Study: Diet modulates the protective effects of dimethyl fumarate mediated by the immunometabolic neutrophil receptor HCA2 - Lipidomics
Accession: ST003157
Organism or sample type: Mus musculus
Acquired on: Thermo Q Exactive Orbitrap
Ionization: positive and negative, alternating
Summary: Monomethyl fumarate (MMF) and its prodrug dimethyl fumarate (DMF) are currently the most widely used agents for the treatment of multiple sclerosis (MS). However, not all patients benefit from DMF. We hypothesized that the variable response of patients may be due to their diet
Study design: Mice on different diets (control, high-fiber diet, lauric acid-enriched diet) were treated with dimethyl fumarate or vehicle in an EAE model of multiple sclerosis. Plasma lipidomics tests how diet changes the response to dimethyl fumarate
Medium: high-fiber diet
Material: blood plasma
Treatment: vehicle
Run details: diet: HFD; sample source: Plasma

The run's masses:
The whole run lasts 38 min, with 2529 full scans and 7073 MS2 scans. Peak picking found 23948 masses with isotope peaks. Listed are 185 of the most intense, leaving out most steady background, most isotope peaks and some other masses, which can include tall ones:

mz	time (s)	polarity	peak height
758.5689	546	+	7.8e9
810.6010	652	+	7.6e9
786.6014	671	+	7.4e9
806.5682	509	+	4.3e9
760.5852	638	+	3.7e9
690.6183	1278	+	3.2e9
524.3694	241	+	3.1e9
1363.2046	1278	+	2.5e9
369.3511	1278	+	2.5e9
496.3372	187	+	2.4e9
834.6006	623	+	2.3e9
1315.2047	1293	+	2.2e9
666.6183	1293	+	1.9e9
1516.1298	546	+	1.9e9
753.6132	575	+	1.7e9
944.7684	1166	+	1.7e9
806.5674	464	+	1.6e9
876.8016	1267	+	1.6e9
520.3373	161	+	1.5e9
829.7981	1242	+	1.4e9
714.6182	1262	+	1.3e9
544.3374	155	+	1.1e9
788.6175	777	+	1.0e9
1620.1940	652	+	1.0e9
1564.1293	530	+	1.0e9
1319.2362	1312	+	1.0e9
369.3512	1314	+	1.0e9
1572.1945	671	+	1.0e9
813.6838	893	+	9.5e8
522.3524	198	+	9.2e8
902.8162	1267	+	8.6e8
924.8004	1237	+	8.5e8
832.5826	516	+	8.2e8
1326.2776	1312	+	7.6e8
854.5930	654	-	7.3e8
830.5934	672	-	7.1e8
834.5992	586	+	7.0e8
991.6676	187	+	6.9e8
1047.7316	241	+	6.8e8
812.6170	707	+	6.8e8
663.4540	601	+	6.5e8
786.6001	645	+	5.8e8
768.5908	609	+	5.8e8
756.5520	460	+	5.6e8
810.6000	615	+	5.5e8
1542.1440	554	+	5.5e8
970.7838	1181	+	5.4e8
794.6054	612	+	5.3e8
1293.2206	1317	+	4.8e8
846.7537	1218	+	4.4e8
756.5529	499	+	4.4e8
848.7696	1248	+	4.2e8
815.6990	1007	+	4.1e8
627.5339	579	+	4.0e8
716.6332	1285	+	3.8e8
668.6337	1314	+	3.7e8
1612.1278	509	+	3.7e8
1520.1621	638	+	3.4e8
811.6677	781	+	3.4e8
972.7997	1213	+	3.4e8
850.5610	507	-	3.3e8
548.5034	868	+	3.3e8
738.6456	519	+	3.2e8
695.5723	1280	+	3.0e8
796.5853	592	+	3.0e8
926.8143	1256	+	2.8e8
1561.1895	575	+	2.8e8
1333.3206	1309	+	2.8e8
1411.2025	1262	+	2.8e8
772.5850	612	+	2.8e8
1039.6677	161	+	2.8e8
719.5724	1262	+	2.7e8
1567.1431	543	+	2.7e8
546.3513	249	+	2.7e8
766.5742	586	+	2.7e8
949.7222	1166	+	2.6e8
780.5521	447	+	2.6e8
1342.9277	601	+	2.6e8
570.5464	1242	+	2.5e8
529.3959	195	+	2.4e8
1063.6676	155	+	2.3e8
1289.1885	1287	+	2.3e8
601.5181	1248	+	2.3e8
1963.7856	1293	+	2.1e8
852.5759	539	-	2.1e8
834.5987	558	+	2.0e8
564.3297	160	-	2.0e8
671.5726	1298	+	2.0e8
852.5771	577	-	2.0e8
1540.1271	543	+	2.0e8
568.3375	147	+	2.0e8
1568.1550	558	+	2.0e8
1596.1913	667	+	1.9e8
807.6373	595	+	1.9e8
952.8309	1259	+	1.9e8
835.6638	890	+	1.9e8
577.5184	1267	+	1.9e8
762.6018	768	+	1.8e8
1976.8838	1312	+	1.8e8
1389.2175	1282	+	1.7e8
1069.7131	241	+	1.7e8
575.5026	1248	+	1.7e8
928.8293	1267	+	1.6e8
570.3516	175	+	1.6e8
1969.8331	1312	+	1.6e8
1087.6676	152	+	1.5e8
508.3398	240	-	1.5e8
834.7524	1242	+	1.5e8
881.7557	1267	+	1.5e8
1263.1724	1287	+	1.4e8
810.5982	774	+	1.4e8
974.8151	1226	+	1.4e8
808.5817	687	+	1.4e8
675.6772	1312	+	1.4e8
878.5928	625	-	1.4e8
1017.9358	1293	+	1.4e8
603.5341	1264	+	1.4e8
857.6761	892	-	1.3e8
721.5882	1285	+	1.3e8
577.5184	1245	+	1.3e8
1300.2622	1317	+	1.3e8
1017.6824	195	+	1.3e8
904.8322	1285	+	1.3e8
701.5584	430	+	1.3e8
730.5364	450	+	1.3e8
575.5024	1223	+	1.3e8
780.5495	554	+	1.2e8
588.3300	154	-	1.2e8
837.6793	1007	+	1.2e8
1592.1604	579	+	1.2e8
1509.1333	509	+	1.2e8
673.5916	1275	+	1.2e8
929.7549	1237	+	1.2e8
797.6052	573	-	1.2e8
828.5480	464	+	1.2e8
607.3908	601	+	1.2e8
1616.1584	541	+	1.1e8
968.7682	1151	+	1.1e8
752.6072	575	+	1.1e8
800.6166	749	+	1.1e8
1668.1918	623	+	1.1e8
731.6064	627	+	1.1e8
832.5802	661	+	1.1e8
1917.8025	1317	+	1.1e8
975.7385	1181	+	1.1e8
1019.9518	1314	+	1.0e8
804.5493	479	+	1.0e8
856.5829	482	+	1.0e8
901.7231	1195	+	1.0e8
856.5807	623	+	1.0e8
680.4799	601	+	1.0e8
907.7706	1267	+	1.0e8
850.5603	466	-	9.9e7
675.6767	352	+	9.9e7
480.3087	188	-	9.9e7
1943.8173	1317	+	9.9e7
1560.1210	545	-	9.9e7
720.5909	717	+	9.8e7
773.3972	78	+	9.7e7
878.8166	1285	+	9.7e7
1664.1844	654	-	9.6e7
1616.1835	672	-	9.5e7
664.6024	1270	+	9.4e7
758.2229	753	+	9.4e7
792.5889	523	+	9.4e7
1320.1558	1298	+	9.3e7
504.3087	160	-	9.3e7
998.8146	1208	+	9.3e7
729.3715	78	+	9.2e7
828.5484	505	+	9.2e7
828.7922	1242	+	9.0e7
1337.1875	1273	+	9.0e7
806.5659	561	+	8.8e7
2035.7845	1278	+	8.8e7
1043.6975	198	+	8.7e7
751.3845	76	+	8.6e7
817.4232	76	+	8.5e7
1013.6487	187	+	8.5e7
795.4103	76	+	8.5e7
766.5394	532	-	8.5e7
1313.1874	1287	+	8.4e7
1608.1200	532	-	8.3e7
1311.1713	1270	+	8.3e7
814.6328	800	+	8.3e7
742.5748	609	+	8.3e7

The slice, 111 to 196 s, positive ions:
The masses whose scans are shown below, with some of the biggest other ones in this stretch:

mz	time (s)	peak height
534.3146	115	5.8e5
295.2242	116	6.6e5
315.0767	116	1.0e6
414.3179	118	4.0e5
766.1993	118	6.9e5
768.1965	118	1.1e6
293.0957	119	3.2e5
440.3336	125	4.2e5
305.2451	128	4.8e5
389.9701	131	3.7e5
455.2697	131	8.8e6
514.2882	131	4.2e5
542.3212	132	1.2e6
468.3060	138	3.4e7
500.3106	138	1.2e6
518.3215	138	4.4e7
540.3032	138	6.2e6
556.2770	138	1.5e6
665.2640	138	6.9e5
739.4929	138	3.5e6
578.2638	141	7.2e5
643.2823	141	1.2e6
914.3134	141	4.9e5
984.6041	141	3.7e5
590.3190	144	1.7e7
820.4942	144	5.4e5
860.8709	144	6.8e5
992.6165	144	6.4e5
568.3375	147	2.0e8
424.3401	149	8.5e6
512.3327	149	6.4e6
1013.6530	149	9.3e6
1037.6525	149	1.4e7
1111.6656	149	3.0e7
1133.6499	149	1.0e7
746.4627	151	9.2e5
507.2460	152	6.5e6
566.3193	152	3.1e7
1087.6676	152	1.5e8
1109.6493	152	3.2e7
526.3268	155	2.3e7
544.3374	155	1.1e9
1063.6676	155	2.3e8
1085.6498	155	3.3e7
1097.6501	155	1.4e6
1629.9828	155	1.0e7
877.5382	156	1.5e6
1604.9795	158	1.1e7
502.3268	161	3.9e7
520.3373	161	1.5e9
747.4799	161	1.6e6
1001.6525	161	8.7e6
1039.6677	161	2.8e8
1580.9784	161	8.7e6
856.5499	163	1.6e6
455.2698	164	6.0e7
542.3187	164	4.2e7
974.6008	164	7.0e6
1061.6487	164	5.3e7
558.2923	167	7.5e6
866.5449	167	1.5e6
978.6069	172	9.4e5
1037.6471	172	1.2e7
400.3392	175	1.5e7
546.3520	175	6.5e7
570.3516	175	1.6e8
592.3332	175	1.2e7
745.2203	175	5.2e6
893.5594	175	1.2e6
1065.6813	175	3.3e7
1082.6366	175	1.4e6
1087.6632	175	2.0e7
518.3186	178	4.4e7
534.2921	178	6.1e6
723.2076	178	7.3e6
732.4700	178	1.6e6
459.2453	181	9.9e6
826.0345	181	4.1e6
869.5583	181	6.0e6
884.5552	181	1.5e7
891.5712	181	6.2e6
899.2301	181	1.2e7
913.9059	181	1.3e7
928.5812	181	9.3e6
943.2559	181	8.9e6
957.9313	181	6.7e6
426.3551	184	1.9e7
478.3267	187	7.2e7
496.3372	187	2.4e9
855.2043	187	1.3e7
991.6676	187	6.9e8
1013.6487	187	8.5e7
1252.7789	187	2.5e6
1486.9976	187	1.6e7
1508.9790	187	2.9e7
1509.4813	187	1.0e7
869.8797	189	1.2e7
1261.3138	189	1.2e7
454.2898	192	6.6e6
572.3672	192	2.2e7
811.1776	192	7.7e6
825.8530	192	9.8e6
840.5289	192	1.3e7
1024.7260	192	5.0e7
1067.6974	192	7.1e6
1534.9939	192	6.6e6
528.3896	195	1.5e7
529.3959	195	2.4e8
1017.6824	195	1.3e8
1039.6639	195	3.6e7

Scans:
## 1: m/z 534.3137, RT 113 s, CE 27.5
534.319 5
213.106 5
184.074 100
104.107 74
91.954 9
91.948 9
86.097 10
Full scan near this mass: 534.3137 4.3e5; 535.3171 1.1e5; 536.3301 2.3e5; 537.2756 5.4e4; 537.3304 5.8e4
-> Likely the lipid PC 18:2 (C26H48NO8P, [M+H]+). A better scan would help confirm this. (p = 0.77).
Peak assignments: 86.097 = C5H12N+; 104.107 = C5H14NO+; 184.074 = C5H15NO4P+; 534.319 = C26H49NO8P+ precursor

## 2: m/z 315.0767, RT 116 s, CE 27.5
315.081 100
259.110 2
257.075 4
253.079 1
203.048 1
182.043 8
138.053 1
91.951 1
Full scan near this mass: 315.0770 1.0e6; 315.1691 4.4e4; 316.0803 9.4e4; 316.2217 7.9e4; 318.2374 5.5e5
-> [M+Na]+ of C10H16N2O8, probably EDTA, O=C(O)CN(CCN(CC(=O)O)CC(=O)O)CC(=O)O. (p = 0.71).
Peak assignments: 138.053 = C5H9NNaO2+ loss of C5H7NO6; 182.043 = C6H9NNaO4+ loss of C4H7NO4; 253.079 = C9H14N2NaO5+ loss of CH2O3; 257.075 = C8H14N2NaO6+ loss of C2H2O2; 315.081 = C10H16N2NaO8+ precursor
Ranked candidates for C10H16N2O8 [M+Na]+: EDTA, O=C(O)CN(CCN(CC(=O)O)CC(=O)O)CC(=O)O: 0.71; other: 0.29

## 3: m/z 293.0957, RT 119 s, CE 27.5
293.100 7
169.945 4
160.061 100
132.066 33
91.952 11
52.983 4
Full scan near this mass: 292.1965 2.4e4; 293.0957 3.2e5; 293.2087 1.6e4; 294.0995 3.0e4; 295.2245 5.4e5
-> Ion formula probably C10H17N2O8+. (p = 0.69).
Peak assignments: 132.066 = C5H10NO3+ loss of C5H7NO5; 160.061 = C6H10NO4+ loss of C4H7NO4; 293.100 = C10H17N2O8+ precursor
Ranked candidates for C10H16N2O8 [M+H]+: EDTA, O=C(O)CN(CCN(CC(=O)O)CC(=O)O)CC(=O)O: 0.21; EDDS, O=C(O)CC(NCCNC(CC(=O)O)C(=O)O)C(=O)O: 0.04; other: 0.75

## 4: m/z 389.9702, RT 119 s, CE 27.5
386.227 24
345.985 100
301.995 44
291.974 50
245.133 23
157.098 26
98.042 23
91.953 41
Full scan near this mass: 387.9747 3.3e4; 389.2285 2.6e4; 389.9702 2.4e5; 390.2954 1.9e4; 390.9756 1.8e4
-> Likely inorganic or metal-containing ion. (p = 0.80)

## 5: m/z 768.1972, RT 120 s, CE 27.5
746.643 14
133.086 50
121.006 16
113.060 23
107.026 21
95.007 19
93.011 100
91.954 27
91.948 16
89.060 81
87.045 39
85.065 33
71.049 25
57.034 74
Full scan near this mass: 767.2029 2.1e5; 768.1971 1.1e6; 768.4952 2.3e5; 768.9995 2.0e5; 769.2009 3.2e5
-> Fragments with one fitting formula: 89.060 C4H9O2+, 87.045 C4H7O2+, 57.034 C3H5O+. Possible markers: 89.060 (polyethylene glycol unit). No formula scored well. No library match.

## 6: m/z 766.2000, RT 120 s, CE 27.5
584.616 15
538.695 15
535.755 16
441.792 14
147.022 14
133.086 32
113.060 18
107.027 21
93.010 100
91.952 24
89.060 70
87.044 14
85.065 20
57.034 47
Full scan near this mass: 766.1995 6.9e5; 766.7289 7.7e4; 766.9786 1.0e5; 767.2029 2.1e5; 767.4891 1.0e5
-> Fragments with one fitting formula: 89.060 C4H9O2+, 87.044 C4H7O2+, 57.034 C3H5O+. Possible markers: 89.060 (polyethylene glycol unit). No formula scored well. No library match.

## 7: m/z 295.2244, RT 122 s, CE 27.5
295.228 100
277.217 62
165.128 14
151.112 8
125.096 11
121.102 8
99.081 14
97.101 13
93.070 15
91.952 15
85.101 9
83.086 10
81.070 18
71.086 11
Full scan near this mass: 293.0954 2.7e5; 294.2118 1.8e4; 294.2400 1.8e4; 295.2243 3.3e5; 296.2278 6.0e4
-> Ion formula probably C18H31O3+. (p = 0.70).
Peak assignments: 71.086 = C5H11+; 81.070 = C6H9+; 83.086 = C6H11+; 85.101 = C6H13+; 93.070 = C7H9+; 97.101 = C7H13+ loss of C11H18O3; 99.081 = C6H11O+ loss of C12H20O2; 121.102 = C9H13+ loss of C9H18O3; 125.096 = C8H13O+ loss of C10H18O2; 151.112 = C10H15O+ loss of C8H16O2; 165.128 = C11H17O+ loss of C7H14O2; 277.217 = C18H29O2+ loss of H2O; 295.228 = C18H31O3+ precursor

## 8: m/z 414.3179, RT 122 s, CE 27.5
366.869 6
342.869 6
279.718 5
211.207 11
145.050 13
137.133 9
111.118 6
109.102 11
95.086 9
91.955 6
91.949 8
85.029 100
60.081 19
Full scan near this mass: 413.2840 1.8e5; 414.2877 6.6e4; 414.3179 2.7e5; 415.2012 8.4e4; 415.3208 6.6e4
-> Fragments with one fitting formula: 137.133 C10H17+, 111.118 C8H15+, 109.102 C8H13+, 95.086 C7H11+, 85.029 C4H5O2+, 60.081 C3H10N+. Possible markers: 85.029 (the acylcarnitine marker). Candidate ion formulas, none certain: C23H44NO5+ 0.42. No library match.

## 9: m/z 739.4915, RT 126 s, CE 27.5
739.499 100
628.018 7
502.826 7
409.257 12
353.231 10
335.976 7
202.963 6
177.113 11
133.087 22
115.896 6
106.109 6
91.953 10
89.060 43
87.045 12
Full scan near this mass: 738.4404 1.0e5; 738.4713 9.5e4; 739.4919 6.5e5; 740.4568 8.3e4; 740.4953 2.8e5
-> Fragments with one fitting formula: 89.060 C4H9O2+, 87.045 C4H7O2+. Possible markers: 89.060 (polyethylene glycol unit). No formula scored well. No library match.

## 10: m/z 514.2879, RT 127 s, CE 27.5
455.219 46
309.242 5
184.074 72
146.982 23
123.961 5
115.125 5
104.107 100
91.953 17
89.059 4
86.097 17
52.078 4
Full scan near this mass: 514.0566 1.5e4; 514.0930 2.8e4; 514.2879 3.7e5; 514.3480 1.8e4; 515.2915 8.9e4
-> A weak lead: LPC 16:2, C24H46NO7P, [M+Na]+. (p = 0.59).
Peak assignments: 86.097 = C5H12N+; 104.107 = C5H14NO+; 146.982 = C2H5NaO4P+; 455.219 = C21H37NaO7P+ loss of C3H9N

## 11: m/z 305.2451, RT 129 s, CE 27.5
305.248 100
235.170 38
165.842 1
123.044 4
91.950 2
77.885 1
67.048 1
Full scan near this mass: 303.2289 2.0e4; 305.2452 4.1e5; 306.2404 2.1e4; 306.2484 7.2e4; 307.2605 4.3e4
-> Ion formula probably C20H33O2+. (p = 0.78).
Peak assignments: 123.044 = C7H7O2+ loss of C13H26; 235.170 = C15H23O2+ loss of C5H10; 305.248 = C20H33O2+ precursor

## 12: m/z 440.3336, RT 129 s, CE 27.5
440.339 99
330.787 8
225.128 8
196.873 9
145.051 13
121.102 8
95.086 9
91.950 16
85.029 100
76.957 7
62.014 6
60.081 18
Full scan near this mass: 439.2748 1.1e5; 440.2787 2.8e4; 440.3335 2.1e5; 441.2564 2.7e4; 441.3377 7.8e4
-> Likely the lipid CAR 18:2;O (C25H45NO5, [M+H]+). (p = 0.77).
Peak assignments: 60.081 = C3H10N+; 85.029 = C4H5O2+; 95.086 = C7H11+; 121.102 = C9H13+; 145.051 = C6H9O4+; 225.128 = C16H17O+; 440.339 = C25H46NO5+ precursor

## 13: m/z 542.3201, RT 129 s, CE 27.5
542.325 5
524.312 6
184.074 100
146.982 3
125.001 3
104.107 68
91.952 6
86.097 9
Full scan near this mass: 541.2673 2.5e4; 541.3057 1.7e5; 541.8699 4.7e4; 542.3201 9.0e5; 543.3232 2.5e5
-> Likely the lipid LPC 20:5 (C28H48NO7P, [M+H]+). (p = 0.82).
Peak assignments: 86.097 = C5H12N+; 104.107 = C5H14NO+; 184.074 = C5H15NO4P+; 524.312 = C28H47NO6P+ loss of H2O; 542.325 = C28H49NO7P+ precursor

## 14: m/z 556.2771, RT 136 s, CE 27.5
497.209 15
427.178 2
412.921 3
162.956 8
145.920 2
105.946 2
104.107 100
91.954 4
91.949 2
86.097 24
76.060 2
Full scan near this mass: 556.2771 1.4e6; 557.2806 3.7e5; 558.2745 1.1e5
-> Likely the lipid LPC 18:3 (C26H48NO7P, [M+K]+). (p = 0.73).
Peak assignments: 86.097 = C5H12N+; 104.107 = C5H14NO+; 162.956 = C2H5KO4P+; 497.209 = C23H39KO7P+ loss of C3H9N

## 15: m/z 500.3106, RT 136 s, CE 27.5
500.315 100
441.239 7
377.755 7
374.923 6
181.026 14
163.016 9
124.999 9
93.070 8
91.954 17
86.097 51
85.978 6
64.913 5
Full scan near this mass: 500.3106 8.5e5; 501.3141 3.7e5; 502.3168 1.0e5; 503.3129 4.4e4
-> Precursor loses C3H9N to 441.239. Fragments with one fitting formula: 93.070 C7H9+, 86.097 C5H12N+. Possible markers: 86.097 (leucine or isoleucine immonium). No formula scored well. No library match.

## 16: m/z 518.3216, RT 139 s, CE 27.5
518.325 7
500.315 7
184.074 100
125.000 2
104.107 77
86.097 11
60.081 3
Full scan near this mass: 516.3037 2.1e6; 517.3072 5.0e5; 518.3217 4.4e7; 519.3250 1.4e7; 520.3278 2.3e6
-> Appears at about the same time as scan 14, and the two masses fit one molecule, C26H48NO7P, as [M+K]+ there and [M+H]+ here. Fragments are those of a lysophosphatidylcholine. Mass fits LPC 18:3, C26H48NO7P, as [M+H]+.
Peak assignments: 86.097 = C5H12N+; 104.107 = C5H14NO+; 184.074 = C5H15NO4P+; 500.315 = C26H47NO6P+ loss of H2O; 518.325 = C26H49NO7P+ precursor

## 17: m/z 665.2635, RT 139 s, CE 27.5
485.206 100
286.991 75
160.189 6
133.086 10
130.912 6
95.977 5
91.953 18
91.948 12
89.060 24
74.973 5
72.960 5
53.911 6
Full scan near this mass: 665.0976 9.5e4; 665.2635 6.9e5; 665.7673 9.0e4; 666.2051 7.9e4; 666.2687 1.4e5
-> Precursor loses C6H12O6 to 485.206. Fragments with one fitting formula: 89.060 C4H9O2+. Possible markers: 89.060 (polyethylene glycol unit). No formula scored well. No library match.

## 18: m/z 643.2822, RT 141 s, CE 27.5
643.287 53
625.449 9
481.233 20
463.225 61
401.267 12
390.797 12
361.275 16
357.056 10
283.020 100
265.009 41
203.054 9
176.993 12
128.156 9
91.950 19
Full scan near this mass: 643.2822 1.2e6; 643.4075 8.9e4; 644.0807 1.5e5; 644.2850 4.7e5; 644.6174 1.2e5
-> A weak lead: LPI 20:4, C29H49O12P, [M+Na]+. (p = 0.55).
Peak assignments: 176.993 = C3H7NaO5P+; 203.054 = C6H12NaO6+; 265.009 = C6H11NaO8P+; 357.056 = C9H19NaO11P+; 463.225 = C23H37NaO6P+ loss of C6H12O6; 481.233 = C23H39NaO7P+ loss of C6H10O5; 643.287 = C29H49NaO12P+ precursor

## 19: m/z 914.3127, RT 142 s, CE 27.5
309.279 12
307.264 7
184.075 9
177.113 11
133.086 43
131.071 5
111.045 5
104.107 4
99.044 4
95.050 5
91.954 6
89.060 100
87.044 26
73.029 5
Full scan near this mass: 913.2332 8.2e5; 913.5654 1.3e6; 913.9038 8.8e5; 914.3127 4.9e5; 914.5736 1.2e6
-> Fragments with one fitting formula: 89.060 C4H9O2+, 87.044 C4H7O2+, 73.029 C3H5O2+. Possible markers: 89.060 (polyethylene glycol unit). No formula scored well. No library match. The spectrum may be mixed.

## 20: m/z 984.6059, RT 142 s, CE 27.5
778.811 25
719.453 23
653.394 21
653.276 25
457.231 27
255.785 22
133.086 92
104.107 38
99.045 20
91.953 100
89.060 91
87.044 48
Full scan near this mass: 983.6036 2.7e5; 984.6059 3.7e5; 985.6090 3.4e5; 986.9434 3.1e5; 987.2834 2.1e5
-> Fragments with one fitting formula: 104.107 C5H14NO+, 89.060 C4H9O2+, 87.044 C4H7O2+. Possible markers: 104.107 (choline), 89.060 (polyethylene glycol unit). No formula scored well. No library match.

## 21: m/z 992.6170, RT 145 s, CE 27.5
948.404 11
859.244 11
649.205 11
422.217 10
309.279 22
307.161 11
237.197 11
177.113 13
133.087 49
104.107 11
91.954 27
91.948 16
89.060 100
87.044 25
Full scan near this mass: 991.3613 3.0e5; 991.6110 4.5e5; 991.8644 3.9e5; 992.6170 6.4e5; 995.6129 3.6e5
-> Fragments with one fitting formula: 104.107 C5H14NO+, 89.060 C4H9O2+, 87.044 C4H7O2+. Possible markers: 89.060 (polyethylene glycol unit). No formula scored well. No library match.

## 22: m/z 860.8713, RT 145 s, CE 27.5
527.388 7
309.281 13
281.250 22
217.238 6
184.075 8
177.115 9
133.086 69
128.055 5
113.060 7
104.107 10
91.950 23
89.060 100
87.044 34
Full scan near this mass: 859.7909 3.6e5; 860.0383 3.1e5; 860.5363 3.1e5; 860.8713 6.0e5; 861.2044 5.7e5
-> Fragments with one fitting formula: 104.107 C5H14NO+, 89.060 C4H9O2+, 87.044 C4H7O2+. Possible markers: 89.060 (polyethylene glycol unit). No formula scored well. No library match. The spectrum may be mixed.

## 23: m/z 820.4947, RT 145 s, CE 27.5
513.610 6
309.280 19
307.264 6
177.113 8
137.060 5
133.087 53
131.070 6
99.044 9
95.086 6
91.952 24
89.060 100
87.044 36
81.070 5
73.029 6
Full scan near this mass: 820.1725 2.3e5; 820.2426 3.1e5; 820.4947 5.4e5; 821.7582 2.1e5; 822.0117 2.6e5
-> Fragments with one fitting formula: 95.086 C7H11+, 89.060 C4H9O2+, 87.044 C4H7O2+, 73.029 C3H5O2+. Possible markers: 89.060 (polyethylene glycol unit). No formula scored well. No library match.

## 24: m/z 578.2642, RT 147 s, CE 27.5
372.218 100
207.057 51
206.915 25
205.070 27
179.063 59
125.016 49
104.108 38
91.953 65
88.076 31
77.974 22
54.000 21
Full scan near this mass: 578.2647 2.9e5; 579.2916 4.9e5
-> Fragments with one fitting formula: 104.108 C5H14NO+, 88.076 C4H10NO+. Possible markers: 104.108 (choline). No formula scored well. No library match.

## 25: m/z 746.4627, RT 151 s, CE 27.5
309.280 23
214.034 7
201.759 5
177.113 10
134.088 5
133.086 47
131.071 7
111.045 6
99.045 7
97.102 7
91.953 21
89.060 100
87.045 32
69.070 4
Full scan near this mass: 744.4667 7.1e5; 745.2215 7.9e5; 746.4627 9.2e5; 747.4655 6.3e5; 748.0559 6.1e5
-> Fragments with one fitting formula: 97.102 C7H13+, 89.060 C4H9O2+, 87.045 C4H7O2+. Possible markers: 89.060 (polyethylene glycol unit). No formula scored well. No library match.

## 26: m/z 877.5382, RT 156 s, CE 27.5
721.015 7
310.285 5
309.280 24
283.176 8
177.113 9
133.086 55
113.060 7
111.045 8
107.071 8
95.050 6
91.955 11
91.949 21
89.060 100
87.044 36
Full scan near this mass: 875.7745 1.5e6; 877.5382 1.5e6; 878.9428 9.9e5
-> Fragments with one fitting formula: 107.071 C4H11O3+, 89.060 C4H9O2+, 87.044 C4H7O2+. Possible markers: 89.060 (polyethylene glycol unit). No formula scored well. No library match.

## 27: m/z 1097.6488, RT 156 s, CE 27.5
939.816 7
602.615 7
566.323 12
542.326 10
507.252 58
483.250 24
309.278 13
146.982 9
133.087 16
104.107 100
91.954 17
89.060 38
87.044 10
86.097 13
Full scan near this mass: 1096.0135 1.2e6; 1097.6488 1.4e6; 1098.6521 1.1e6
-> Fragments with one fitting formula: 104.107 C5H14NO+, 89.060 C4H9O2+, 87.044 C4H7O2+, 86.097 C5H12N+. Possible markers: 104.107 (choline), 89.060 (polyethylene glycol unit). No formula scored well. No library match.

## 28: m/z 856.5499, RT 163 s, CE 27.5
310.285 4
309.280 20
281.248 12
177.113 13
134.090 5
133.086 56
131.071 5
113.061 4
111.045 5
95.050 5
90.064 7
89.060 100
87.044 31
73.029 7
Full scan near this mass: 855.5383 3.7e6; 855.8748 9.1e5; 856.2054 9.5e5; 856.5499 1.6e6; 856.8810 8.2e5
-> Fragments with one fitting formula: 89.060 C4H9O2+, 87.044 C4H7O2+, 73.029 C3H5O2+. Possible markers: 89.060 (polyethylene glycol unit). No formula scored well. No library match. The spectrum may be mixed.

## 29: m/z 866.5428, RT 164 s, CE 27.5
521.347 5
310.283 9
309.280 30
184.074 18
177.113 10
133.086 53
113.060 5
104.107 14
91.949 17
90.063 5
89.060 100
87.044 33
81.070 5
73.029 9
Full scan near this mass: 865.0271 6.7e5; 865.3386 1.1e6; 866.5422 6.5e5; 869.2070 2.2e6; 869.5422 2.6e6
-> Fragments with one fitting formula: 104.107 C5H14NO+, 89.060 C4H9O2+, 87.044 C4H7O2+, 73.029 C3H5O2+. Possible markers: 89.060 (polyethylene glycol unit). No formula scored well. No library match.

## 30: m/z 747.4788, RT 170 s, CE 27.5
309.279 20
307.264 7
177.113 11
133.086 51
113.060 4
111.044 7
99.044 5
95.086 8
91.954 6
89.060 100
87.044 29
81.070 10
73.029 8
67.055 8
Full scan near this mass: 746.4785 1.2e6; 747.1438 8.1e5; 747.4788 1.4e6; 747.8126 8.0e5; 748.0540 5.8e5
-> Fragments with one fitting formula: 95.086 C7H11+, 89.060 C4H9O2+, 87.044 C4H7O2+, 81.070 C6H9+, 73.029 C3H5O2+, 67.055 C5H7+. Possible markers: 89.060 (polyethylene glycol unit). No formula scored well. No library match. The spectrum may be mixed.

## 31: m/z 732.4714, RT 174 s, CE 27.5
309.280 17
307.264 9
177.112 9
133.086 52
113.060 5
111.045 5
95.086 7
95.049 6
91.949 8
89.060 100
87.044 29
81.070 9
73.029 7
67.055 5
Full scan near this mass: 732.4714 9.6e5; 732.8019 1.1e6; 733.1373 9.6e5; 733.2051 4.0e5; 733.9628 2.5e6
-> Ion formula probably C34H70NO15+. This spectrum alone may not be enough to confirm it. (p = 0.54) The spectrum may be mixed.
Peak assignments: 67.055 = C5H7+; 73.029 = C3H5O2+; 81.070 = C6H9+; 87.044 = C4H7O2+; 89.060 = C4H9O2+; 95.049 = C6H7O+; 95.086 = C7H11+; 111.045 = C6H7O2+; 113.060 = C6H9O2+; 133.086 = C6H13O3+; 177.112 = C8H17O4+; 307.264 = C20H35O2+; 309.280 = C20H37O2+
Ranked candidates for C34H66O15 [M+NH4]+: CCCCCCCCCC(=O)OCCOCCOCCOCCOCCOCCOCCOCCOCCOCCOCCOCC(=O)O: 0.25; other: 0.75

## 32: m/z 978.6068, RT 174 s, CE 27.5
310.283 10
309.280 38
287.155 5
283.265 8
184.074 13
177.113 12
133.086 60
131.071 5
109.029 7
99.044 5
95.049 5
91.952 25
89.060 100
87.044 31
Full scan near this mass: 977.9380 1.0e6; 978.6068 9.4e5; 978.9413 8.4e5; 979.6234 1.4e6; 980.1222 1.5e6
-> Fragments with one fitting formula: 89.060 C4H9O2+, 87.044 C4H7O2+. Possible markers: 89.060 (polyethylene glycol unit). No formula scored well. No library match. The spectrum may be mixed.

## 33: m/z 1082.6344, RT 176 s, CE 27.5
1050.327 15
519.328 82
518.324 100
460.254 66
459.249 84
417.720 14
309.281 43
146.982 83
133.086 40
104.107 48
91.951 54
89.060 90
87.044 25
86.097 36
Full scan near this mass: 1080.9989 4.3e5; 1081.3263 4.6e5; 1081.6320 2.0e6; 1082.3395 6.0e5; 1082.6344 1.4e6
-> Fragments with one fitting formula: 104.107 C5H14NO+, 89.060 C4H9O2+, 87.044 C4H7O2+, 86.097 C5H12N+. Possible markers: 104.107 (choline), 89.060 (polyethylene glycol unit), 86.097 (leucine or isoleucine immonium). No formula scored well. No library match.

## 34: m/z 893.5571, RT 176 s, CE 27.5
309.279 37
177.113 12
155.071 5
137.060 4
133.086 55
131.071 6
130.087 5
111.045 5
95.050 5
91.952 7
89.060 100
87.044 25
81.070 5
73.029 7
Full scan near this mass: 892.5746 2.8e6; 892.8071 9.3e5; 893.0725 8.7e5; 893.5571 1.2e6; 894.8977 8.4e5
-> Fragments with one fitting formula: 89.060 C4H9O2+, 87.044 C4H7O2+, 73.029 C3H5O2+. Possible markers: 89.060 (polyethylene glycol unit). No formula scored well. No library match. The spectrum may be mixed.

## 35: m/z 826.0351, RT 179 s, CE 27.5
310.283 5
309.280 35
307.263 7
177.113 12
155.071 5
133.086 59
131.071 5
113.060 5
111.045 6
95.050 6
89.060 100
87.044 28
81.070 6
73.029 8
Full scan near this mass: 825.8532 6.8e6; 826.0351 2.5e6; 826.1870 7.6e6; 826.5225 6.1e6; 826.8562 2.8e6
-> Fragments with one fitting formula: 89.060 C4H9O2+, 87.044 C4H7O2+, 81.070 C6H9+, 73.029 C3H5O2+. Possible markers: 89.060 (polyethylene glycol unit). No formula scored well. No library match. The spectrum may be mixed.

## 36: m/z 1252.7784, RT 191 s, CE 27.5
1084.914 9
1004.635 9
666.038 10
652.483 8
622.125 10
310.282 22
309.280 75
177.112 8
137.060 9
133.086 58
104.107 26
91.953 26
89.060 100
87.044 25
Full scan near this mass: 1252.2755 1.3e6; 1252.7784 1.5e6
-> Fragments with one fitting formula: 104.107 C5H14NO+, 89.060 C4H9O2+, 87.044 C4H7O2+. Possible markers: 104.107 (choline), 89.060 (polyethylene glycol unit). No formula scored well. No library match.

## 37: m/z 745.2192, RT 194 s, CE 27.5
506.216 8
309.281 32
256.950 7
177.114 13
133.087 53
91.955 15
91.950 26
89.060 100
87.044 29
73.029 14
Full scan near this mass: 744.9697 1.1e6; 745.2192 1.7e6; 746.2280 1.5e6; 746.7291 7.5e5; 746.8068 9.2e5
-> Fragments with one fitting formula: 89.060 C4H9O2+, 87.044 C4H7O2+, 73.029 C3H5O2+. Possible markers: 89.060 (polyethylene glycol unit). No formula scored well. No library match.

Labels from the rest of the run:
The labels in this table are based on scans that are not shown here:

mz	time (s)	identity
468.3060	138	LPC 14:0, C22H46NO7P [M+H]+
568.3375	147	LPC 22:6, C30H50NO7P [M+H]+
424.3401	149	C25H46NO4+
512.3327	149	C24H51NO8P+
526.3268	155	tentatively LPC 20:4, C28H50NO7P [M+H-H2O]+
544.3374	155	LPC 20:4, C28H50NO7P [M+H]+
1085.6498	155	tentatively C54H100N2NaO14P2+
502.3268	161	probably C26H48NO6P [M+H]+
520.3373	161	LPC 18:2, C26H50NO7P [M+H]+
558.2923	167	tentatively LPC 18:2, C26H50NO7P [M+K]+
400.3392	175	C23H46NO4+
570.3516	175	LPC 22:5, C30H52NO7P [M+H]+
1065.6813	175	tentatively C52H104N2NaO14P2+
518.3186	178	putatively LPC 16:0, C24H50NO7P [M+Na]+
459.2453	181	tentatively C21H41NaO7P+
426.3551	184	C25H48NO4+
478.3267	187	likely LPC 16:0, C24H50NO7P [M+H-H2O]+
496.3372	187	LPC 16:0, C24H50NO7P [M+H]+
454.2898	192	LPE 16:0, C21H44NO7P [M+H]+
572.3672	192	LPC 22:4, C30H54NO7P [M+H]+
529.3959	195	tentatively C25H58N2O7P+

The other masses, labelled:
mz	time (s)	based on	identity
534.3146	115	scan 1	likely PC 18:2, C26H48NO8P [M+H]+
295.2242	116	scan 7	tentatively C18H31O3+
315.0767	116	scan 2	likely EDTA, C10H16N2O8 [M+Na]+, usually a lab contaminant
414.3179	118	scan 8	no label
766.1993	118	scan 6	no label
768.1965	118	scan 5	no label
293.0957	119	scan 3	tentatively C10H17N2O8+
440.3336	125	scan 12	likely CAR 18:2;O, C25H45NO5 [M+H]+
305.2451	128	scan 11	tentatively C20H33O2+
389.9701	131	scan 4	probably an inorganic or metal-containing ion
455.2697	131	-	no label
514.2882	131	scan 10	tentatively LPC 16:2, C24H46NO7P [M+Na]+
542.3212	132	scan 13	likely LPC 20:5, C28H48NO7P [M+H]+
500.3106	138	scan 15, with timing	probably [M+H-H2O]+ of the molecule that gives 518.3215 (LPC 18:3)
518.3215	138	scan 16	LPC 18:3, C26H48NO7P [M+H]+
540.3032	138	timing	probably [M+Na]+ of the molecule that gives 518.3215 (LPC 18:3)
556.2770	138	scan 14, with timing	probably [M+K]+ of the molecule that gives 518.3215 (LPC 18:3)
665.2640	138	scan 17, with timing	probably [M+2Na-H]+ of the molecule that gives 643.2823 (tentatively LPI 20:4)
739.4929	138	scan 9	no label
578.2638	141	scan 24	no label
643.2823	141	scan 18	tentatively LPI 20:4, C29H49O12P [M+Na]+
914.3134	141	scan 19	no label
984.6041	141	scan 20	no label
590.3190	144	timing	probably [M+Na]+ of the molecule that gives 568.3375 (LPC 22:6)
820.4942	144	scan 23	no label
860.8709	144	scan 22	no label
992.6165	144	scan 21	no label
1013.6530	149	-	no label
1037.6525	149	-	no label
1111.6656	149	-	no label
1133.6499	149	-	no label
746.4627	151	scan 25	no label
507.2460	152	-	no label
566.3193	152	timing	probably [M+Na]+ of the molecule that gives 544.3374 (LPC 20:4)
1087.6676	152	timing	probably [2M+H]+ of the molecule that gives 544.3374 (LPC 20:4)
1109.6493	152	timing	probably [2M+Na]+ of the molecule that gives 544.3374 (LPC 20:4)
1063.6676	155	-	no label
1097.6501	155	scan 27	no label
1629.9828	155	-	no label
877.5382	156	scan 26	no label
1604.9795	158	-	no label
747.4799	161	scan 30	no label
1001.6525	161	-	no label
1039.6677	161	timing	probably [2M+H]+ of the molecule that gives 520.3373 (LPC 18:2)
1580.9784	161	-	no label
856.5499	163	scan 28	no label
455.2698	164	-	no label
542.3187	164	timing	probably [M+Na]+ of the molecule that gives 520.3373 (LPC 18:2)
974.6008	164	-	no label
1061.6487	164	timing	probably [2M+Na]+ of the molecule that gives 520.3373 (LPC 18:2)
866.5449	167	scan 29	no label
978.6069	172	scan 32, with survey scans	probably an isotope peak of 977.9382
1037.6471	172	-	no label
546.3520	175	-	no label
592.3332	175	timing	probably [M+Na]+ of the molecule that gives 570.3516 (LPC 22:5)
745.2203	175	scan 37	no label
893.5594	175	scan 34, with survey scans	probably an isotope peak of 893.0609
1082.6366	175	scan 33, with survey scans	probably an isotope peak of 1081.6343
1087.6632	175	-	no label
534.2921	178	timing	probably [M+K]+ of the molecule that gives 518.3186 (putatively LPC 16:0)
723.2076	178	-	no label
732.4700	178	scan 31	tentatively C34H70NO15+ (the spectrum may be mixed)
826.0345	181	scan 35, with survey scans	probably an isotope peak of 825.5326
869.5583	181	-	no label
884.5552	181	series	likely a PEG-type polymer or detergent, in a series 44.026 Da apart in neutral mass
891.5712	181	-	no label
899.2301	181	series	likely a PEG-type polymer or detergent, in a series 44.026 Da apart in neutral mass
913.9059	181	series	likely a PEG-type polymer or detergent, in a series 44.026 Da apart in neutral mass
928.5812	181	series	likely a PEG-type polymer or detergent, in a series 44.026 Da apart in neutral mass
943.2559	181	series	likely a PEG-type polymer or detergent, in a series 44.026 Da apart in neutral mass
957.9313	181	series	likely a PEG-type polymer or detergent, in a series 44.026 Da apart in neutral mass
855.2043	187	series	likely a PEG-type polymer or detergent, in a series 44.026 Da apart in neutral mass
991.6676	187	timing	probably [2M+H]+ of the molecule that gives 496.3372 (LPC 16:0)
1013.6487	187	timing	probably [2M+Na]+ of the molecule that gives 496.3372 (LPC 16:0)
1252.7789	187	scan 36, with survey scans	probably an isotope peak of 1251.7767
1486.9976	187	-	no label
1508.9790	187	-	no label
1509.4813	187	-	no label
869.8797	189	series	likely a PEG-type polymer or detergent, in a series 44.026 Da apart in neutral mass
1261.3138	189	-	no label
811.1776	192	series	likely a PEG-type polymer or detergent, in a series 44.026 Da apart in neutral mass
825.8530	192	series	likely a PEG-type polymer or detergent, in a series 44.026 Da apart in neutral mass
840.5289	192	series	likely a PEG-type polymer or detergent, in a series 44.026 Da apart in neutral mass
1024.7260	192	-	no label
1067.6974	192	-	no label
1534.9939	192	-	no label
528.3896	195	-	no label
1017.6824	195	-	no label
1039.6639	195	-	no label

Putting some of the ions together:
- At 138 s, 4 masses probably come from one molecule, LPC 18:3 (C26H48NO7P): 518.3215 [M+H]+, 540.3032 [M+Na]+, 556.2770 [M+K]+ and 500.3106 [M+H-H2O]+.
- At 141 s, 2 masses probably come from one molecule, tentatively LPI 20:4 (C29H49O12P): 643.2823 [M+Na]+ and 665.2640 [M+2Na-H]+.
- At 147 s, 2 masses probably come from one molecule, LPC 22:6 (C30H50NO7P): 568.3375 [M+H]+ and 590.3190 [M+Na]+.
- At 155 s, 4 masses probably come from one molecule, LPC 20:4 (C28H50NO7P): 544.3374 [M+H]+, 566.3193 [M+Na]+, 1087.6676 [2M+H]+ and 1109.6493 [2M+Na]+.
- At 161 s, 4 masses probably come from one molecule, LPC 18:2 (C26H50NO7P): 520.3373 [M+H]+, 542.3187 [M+Na]+, 1039.6677 [2M+H]+ and 1061.6487 [2M+Na]+.
- At 175 s, 2 masses probably come from one molecule, LPC 22:5 (C30H52NO7P): 570.3516 [M+H]+ and 592.3332 [M+Na]+.
- At 178 s, 2 masses probably come from one molecule, putatively LPC 16:0 (C24H50NO7P): 518.3186 [M+Na]+ and 534.2921 [M+K]+.
- At 187 s, 3 masses probably come from one molecule, LPC 16:0 (C24H50NO7P): 496.3372 [M+H]+, 991.6676 [2M+H]+ and 1013.6487 [2M+Na]+.